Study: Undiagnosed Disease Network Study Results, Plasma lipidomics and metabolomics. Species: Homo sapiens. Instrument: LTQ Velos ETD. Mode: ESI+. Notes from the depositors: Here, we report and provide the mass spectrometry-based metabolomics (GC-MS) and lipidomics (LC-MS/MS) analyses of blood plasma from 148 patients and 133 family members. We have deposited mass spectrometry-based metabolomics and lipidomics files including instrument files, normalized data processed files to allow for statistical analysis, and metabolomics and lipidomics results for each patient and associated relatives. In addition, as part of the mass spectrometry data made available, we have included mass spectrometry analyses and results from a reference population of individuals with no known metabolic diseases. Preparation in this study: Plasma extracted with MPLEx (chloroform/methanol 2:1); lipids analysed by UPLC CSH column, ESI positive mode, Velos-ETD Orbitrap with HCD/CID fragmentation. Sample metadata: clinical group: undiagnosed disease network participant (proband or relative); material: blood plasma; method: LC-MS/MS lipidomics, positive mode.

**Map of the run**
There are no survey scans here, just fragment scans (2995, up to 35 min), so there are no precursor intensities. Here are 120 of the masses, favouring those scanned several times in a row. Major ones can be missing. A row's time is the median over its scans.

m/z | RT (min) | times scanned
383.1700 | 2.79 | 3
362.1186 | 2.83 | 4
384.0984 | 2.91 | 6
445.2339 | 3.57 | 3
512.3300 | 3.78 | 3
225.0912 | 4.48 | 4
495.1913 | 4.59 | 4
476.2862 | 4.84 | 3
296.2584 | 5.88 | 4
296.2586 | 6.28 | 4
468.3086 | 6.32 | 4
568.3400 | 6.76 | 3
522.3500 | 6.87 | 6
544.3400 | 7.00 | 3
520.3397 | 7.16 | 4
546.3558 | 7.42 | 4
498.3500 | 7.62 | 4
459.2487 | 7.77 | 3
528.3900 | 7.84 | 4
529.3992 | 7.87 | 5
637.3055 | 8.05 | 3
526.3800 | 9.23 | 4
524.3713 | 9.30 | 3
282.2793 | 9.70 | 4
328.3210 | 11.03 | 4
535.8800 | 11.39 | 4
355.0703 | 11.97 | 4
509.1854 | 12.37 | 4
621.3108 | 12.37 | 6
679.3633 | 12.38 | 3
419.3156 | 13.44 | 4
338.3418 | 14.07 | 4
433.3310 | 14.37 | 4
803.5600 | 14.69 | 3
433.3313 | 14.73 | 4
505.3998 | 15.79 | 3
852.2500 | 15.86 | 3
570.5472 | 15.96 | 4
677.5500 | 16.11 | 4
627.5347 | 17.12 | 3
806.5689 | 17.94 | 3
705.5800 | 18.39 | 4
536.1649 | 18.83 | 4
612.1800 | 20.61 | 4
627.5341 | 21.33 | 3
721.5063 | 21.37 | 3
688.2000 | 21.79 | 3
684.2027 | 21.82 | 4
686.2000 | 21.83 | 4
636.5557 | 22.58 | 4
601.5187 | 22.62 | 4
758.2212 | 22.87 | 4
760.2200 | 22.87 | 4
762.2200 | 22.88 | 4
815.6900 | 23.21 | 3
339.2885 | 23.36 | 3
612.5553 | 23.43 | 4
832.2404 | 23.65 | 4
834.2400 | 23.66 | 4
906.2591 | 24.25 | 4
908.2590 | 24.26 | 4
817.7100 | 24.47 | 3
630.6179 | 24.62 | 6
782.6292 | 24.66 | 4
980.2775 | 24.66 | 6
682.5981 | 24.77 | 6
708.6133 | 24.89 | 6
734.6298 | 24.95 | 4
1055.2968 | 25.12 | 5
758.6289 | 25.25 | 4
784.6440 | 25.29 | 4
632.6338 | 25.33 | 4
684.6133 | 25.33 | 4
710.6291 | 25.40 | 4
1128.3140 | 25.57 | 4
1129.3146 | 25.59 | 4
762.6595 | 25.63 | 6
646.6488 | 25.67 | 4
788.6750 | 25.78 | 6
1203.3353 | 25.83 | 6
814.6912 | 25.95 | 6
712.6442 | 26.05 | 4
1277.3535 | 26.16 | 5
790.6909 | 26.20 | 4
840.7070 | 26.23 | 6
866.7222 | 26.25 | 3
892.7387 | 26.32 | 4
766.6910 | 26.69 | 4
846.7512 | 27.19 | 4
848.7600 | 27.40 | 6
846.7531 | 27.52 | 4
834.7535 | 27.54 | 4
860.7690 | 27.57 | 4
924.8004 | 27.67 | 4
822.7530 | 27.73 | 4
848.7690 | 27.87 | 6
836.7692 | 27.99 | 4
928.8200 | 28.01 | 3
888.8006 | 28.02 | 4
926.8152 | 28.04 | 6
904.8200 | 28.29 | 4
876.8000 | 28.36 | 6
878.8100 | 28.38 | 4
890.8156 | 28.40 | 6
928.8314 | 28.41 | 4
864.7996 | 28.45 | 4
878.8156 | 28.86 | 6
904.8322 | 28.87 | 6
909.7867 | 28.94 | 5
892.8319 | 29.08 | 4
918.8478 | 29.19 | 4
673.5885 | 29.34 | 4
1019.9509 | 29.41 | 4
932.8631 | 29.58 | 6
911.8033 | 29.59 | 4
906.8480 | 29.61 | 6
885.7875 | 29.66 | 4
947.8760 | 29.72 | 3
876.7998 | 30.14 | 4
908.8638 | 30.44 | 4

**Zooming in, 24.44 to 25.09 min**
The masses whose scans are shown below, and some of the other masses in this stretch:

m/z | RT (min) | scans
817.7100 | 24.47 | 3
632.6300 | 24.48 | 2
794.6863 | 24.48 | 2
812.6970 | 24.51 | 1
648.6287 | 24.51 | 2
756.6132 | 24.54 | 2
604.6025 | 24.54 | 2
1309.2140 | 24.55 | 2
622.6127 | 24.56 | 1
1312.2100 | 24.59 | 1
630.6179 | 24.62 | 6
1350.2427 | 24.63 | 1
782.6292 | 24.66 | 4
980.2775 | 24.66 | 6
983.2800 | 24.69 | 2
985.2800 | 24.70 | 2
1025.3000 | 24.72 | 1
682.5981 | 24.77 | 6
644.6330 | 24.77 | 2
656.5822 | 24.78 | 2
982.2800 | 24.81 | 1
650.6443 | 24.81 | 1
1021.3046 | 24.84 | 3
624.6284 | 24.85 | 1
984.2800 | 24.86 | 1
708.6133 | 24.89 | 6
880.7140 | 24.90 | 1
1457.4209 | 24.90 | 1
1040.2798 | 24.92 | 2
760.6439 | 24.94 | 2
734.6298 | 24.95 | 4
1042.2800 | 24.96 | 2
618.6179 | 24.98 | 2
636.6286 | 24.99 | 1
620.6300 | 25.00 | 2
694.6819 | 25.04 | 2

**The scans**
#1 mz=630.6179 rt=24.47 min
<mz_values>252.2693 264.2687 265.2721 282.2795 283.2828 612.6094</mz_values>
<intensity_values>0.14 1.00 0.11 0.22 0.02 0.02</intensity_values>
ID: ceramide; Cer 18:1;O2/24:1; C42H81NO3; [M+H-H2O]+.
Fragment ions: 252.2693 C17H34N+; 264.2687 C18H34N+; 282.2795 C18H36NO+

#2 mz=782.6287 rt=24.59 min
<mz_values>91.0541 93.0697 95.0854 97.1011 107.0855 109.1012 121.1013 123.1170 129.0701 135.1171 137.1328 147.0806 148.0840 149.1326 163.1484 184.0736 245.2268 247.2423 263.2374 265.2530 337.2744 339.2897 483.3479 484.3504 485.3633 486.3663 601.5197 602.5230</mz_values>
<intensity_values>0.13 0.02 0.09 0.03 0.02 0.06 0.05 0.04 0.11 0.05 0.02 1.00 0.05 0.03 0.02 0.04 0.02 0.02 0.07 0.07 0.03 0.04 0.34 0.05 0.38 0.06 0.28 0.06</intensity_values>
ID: Likely formula C49H80O6 ([M+NH4]+, ion C49H84NO6+). Confidence 0.98. Likely class: Glycerolipids.
Candidates for C49H80O6 [M+NH4]+, with the chance of each: CCCCCC=CCC=CCCCCCCCC(=O)OC(COC(=O)CCCCCCCC=CCCCCCCCC)COC(=O)CCCc1ccccc1 (in silico), p=0.12; CCCCCC=CCC=CCCCCCCCC(=O)OCC(COC(=O)CCCCCCCC=CCCCCCCCC)OC(=O)CCCc1ccccc1 (in silico), p=0.03; none of these, p=0.85
Fragment ions: 91.0541 C7H7+; 95.0854 C7H11+; 109.1012 C8H13+; 121.1013 C9H13+; 123.1170 C9H15+; 129.0701 C10H9+; 135.1171 C10H15+; 147.0806 C10H11O+; 263.2374 C18H31O+; 265.2530 C18H33O+; 483.3479 C31H47O4+; 485.3633 C31H49O4+; 601.5197 C39H69O4+

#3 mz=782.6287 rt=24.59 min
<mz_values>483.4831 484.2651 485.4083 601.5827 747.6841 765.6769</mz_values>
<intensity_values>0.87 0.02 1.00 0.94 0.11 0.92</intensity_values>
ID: Ion formula C49H84NO6+; adduct and structure open. This scan alone may not settle the call.

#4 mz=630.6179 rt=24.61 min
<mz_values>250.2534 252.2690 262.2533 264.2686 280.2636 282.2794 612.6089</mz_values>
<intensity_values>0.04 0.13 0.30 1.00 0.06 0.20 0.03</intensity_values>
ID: ceramide; Cer 42:2;O2; C42H81NO3; [M+H-H2O]+.
Fragment ions: 252.2690 C17H34N+; 262.2533 C18H32N+; 264.2686 C18H34N+; 280.2636 C18H34NO+; 282.2794 C18H36NO+

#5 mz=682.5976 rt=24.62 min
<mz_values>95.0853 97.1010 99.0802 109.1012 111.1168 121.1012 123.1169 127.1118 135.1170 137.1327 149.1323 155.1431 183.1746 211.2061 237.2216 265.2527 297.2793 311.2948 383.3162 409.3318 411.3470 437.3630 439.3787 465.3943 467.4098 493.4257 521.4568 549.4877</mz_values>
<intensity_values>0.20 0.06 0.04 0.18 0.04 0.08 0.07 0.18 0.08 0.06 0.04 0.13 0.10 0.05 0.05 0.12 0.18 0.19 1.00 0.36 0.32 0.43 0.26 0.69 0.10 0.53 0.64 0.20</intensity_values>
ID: Level 3: TG 38:1 | C41H76O6 | [M+NH4]+. Sum composition; the individual chains are not resolved.
Fragment ions: 95.0853 C7H11+; 97.1010 C7H13+; 109.1012 C8H13+; 121.1012 C9H13+; 123.1169 C9H15+; 127.1118 C8H15O+; 135.1170 C10H15+; 137.1327 C10H17+; 155.1431 C10H19O+; 183.1746 C12H23O+; 211.2061 C14H27O+; 237.2216 C16H29O+; 265.2527 C18H33O+; 297.2793 C19H37O2+; 311.2948 C20H39O2+; 383.3162 C23H43O4+; 409.3318 C25H45O4+; 411.3470 C25H47O4+; 437.3630 C27H49O4+; 439.3787 C27H51O4+; 465.3943 C29H53O4+; 467.4098 C29H55O4+; 493.4257 C31H57O4+; 521.4568 C33H61O4+; 549.4877 C35H65O4+

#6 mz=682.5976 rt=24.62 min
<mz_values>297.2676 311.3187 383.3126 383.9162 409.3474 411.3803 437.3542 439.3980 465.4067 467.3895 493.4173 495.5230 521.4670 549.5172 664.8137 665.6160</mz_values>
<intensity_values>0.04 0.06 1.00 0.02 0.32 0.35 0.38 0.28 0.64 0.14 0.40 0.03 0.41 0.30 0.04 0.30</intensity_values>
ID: Ion formula C41H80NO6+; adduct and structure open. This scan alone may not settle the call.

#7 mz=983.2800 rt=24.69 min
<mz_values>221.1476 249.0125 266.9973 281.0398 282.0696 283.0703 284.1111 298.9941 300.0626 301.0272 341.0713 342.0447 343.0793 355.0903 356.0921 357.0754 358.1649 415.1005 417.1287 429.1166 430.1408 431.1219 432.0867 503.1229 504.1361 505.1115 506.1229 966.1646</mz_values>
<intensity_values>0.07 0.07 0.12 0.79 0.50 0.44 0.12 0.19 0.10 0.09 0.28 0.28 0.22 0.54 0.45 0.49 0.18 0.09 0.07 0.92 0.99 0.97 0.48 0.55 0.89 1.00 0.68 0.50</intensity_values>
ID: Tentative composition C43H52NO25+. The selected precursor is its M+1 isotope peak. Confidence 0.71.

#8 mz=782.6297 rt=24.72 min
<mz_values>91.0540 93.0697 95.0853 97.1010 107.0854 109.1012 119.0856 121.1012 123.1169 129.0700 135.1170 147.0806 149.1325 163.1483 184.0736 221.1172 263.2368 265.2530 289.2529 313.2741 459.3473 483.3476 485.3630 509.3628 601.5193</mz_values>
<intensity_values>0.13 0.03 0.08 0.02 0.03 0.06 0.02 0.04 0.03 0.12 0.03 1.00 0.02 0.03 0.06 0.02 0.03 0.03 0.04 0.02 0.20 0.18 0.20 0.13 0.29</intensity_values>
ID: Likely formula C49H80O6 ([M+NH4]+, ion C49H84NO6+). Confidence 0.99. Likely class: Glycerolipids.
Candidates for C49H80O6 [M+NH4]+, with the chance of each: CCCCCC=CCC=CCCCCCCCC(=O)OC(COC(=O)CCCCCCCC=CCCCCCCCC)COC(=O)CCCc1ccccc1 (in silico), p=0.12; CCCCCC=CCC=CCCCCCCCC(=O)OCC(COC(=O)CCCCCCCC=CCCCCCCCC)OC(=O)CCCc1ccccc1 (in silico), p=0.03; none of these, p=0.85
Fragment ions: 91.0540 C7H7+; 95.0853 C7H11+; 109.1012 C8H13+; 121.1012 C9H13+; 129.0700 C10H9+; 147.0806 C10H11O+; 289.2529 C20H33O+; 459.3473 C29H47O4+; 483.3476 C31H47O4+; 485.3630 C31H49O4+; 509.3628 C33H49O4+; 601.5193 C39H69O4+

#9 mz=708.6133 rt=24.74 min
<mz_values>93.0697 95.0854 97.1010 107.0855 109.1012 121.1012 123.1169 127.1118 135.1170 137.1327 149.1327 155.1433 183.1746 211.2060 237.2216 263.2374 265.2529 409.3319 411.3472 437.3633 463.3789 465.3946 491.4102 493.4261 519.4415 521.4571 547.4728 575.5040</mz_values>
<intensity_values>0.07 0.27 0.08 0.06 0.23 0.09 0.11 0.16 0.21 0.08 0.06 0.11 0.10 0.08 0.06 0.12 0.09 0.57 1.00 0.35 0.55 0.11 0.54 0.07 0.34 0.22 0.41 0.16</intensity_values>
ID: Lipid: TG 40:2 (C43H78O6, [M+NH4]+). Only the total of carbons and double bonds is known.
Fragment ions: 93.0697 C7H9+; 95.0854 C7H11+; 97.1010 C7H13+; 107.0855 C8H11+; 109.1012 C8H13+; 121.1012 C9H13+; 123.1169 C9H15+; 127.1118 C8H15O+; 135.1170 C10H15+; 137.1327 C10H17+; 149.1327 C11H17+; 155.1433 C10H19O+; 183.1746 C12H23O+; 211.2060 C14H27O+; 237.2216 C16H29O+; 263.2374 C18H31O+; 265.2529 C18H33O+; 409.3319 C25H45O4+; 411.3472 C25H47O4+; 437.3633 C27H49O4+; 463.3789 C29H51O4+; 465.3946 C29H53O4+; 491.4102 C31H55O4+; 493.4261 C31H57O4+; 519.4415 C33H59O4+; 521.4571 C33H61O4+; 547.4728 C35H63O4+; 575.5040 C37H67O4+

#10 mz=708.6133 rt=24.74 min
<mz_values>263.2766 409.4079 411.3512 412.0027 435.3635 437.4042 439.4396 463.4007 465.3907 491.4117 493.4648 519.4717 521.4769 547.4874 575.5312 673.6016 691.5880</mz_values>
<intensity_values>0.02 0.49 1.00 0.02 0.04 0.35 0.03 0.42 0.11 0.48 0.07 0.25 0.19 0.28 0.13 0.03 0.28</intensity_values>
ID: Level 3: TG 40:2 | C43H78O6 | [M+NH4]+.
Fragment ions: 463.4007 C26H55O6+; 491.4117 C31H55O4+; 691.5880 C43H79O6+ loss of NH3

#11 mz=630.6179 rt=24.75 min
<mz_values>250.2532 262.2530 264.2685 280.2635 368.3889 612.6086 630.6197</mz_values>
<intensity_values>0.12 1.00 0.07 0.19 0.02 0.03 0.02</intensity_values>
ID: Ion formula C42H80NO2+; adduct and structure open. Confidence 1.00. Likely class: Fatty Acyls.
Fragment ions: 250.2532 C17H32N+; 262.2530 C18H32N+; 264.2685 C18H34N+; 280.2635 C18H34NO+; 630.6197 precursor

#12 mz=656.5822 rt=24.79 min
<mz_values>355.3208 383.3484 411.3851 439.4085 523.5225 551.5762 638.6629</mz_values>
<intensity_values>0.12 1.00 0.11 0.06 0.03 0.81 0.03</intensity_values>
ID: Tentative composition C39H78NO6+. Confidence 0.68.
Fragment ions: 355.3208 C22H43O3+; 411.3851 C26H51O3+; 551.5762 C37H75O2+

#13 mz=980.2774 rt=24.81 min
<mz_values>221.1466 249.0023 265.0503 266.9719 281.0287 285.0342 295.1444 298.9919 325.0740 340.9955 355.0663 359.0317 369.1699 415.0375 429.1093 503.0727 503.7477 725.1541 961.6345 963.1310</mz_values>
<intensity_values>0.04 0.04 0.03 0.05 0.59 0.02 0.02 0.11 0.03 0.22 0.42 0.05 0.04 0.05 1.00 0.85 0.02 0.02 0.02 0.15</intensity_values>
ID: Reads as siloxane background ion. This scan alone may not settle the call. Confidence 0.93.

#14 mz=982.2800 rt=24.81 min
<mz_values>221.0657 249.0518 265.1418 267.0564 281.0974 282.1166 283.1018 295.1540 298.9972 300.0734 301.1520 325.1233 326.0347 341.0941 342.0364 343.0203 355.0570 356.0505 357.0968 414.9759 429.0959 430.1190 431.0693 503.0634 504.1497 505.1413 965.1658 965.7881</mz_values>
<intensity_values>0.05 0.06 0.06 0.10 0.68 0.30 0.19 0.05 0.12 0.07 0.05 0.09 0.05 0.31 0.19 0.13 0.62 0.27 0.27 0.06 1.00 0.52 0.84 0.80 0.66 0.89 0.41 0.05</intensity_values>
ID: Tentative composition C43H52NO25+. This scan alone may not settle the call. Confidence 0.73.
Fragment ions: 221.0657 C8H13O7+; 281.0974 C21H13O+; 295.1540 C16H23O5+; 325.1233 C23H17O2+; 326.0347 C9H12NO12+; 342.0364 C17H10O8+•; 357.0968 C19H17O7+; 429.0959 C25H17O7+; 430.1190 C14H24NO14+; 504.1497 C24H26NO11+

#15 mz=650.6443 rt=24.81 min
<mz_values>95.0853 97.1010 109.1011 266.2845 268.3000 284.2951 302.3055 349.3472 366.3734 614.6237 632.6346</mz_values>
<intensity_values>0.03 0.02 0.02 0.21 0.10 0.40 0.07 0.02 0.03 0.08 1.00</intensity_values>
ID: Tentatively the lipid Cer 42:1;O2 (C42H83NO3, [M+H]+). Confidence 0.67.
Fragment ions: 266.2845 C18H36N+; 268.3000 C18H38N+; 284.2951 C18H38NO+; 302.3055 C18H40NO2+; 614.6237 C42H80NO+ loss of 2 H2O; 632.6346 C42H82NO2+ loss of H2O

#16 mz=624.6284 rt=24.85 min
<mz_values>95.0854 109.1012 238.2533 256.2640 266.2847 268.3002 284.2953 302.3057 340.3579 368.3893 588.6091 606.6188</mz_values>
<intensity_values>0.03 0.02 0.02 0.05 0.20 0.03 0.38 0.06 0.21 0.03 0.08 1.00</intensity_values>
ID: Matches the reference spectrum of Cer 40:0;O2: C40H81NO3, ion [M+H]+. Sum composition; the individual chains are not resolved. Compound class: ceramide.
Fragment ions: 95.0854 C7H11+; 109.1012 C8H13+; 238.2533 C16H32N+; 256.2640 C16H34NO+; 266.2847 C18H36N+; 268.3002 C18H38N+; 284.2953 C18H38NO+; 302.3057 C18H40NO2+; 340.3579 C22H46NO+; 368.3893 C24H50NO+; 588.6091 C40H78NO+ loss of 2 H2O; 606.6188 C40H80NO2+ loss of H2O

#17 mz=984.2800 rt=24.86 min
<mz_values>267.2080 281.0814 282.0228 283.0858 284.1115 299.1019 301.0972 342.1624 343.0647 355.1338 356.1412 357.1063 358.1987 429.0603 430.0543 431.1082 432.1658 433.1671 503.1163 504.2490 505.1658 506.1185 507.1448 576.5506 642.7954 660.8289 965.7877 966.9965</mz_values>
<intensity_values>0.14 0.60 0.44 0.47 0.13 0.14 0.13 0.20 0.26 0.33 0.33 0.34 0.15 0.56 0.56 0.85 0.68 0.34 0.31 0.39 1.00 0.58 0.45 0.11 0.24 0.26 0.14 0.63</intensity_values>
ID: Reads as siloxane background ion. This scan alone may not settle the call. Confidence 0.87.

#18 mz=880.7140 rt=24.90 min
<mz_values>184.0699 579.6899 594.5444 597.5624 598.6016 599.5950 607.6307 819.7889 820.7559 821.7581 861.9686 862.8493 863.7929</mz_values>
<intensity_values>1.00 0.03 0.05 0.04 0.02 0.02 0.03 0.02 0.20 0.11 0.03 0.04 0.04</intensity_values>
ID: Tentative composition C52H99NO7P+. This scan alone may not settle the call.

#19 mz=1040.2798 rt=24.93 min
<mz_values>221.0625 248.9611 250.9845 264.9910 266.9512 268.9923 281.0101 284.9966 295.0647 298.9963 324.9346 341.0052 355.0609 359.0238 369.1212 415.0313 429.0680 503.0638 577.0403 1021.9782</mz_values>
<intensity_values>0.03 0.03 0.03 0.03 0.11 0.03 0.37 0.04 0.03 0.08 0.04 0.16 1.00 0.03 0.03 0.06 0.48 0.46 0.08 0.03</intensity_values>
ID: Reads as siloxane background ion. This scan alone may not settle the call. Confidence 0.93.

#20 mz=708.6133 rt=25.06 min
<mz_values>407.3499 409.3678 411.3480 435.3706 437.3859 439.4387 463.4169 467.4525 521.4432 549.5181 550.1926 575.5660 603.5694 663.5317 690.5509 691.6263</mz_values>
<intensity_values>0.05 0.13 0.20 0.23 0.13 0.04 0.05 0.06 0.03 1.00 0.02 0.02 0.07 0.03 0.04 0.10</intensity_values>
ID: Ion formula C43H82NO6+; adduct and structure open. This scan alone may not settle the call. Much of the strong signal is not assigned to this ion.

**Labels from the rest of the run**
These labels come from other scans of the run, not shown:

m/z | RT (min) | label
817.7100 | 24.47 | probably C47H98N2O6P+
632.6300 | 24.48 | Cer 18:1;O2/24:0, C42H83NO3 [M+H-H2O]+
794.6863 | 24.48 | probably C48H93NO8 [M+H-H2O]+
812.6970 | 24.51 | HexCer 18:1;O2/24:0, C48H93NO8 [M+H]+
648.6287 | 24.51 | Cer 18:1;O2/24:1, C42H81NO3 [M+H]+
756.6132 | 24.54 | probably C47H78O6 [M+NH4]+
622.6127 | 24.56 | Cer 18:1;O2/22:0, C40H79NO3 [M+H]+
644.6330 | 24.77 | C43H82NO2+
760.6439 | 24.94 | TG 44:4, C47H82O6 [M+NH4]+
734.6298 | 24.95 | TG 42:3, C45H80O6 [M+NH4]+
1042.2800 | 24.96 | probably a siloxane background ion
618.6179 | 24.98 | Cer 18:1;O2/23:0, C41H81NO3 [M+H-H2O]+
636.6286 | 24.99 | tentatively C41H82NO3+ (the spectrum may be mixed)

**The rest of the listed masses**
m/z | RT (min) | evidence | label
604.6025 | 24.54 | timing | probably [M+H-H2O]+ of the molecule that gives 622.6127 (Cer 18:1;O2/22:0)
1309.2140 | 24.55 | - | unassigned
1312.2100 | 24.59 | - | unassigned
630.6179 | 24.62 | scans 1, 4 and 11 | Cer 18:1;O2/24:1, C42H81NO3 [M+H-H2O]+
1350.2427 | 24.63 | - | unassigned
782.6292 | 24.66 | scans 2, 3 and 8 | probably C49H80O6 [M+NH4]+
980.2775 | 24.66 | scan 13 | probably a siloxane background ion
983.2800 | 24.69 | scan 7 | perhaps an isotope peak of C43H52NO25+
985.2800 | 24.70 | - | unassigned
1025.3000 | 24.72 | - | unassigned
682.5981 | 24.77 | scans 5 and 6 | TG 38:1, C41H76O6 [M+NH4]+
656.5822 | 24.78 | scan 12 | tentatively C39H78NO6+
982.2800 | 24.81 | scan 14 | tentatively C43H52NO25+
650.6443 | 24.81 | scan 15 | tentatively Cer 42:1;O2, C42H83NO3 [M+H]+
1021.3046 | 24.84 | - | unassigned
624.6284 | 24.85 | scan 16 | putatively Cer 40:0;O2, C40H81NO3 [M+H]+
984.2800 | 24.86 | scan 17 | probably a siloxane background ion
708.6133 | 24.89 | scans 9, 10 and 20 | TG 40:2, C43H78O6 [M+NH4]+
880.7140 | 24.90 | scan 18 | tentatively C52H99NO7P+
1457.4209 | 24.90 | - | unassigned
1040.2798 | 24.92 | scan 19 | probably a siloxane background ion
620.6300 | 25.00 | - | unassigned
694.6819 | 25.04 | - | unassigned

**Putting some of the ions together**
- At 24.56 min, 2 masses probably come from one molecule, Cer 18:1;O2/22:0 (C40H79NO3): 622.6127 [M+H]+ and 604.6025 [M+H-H2O]+.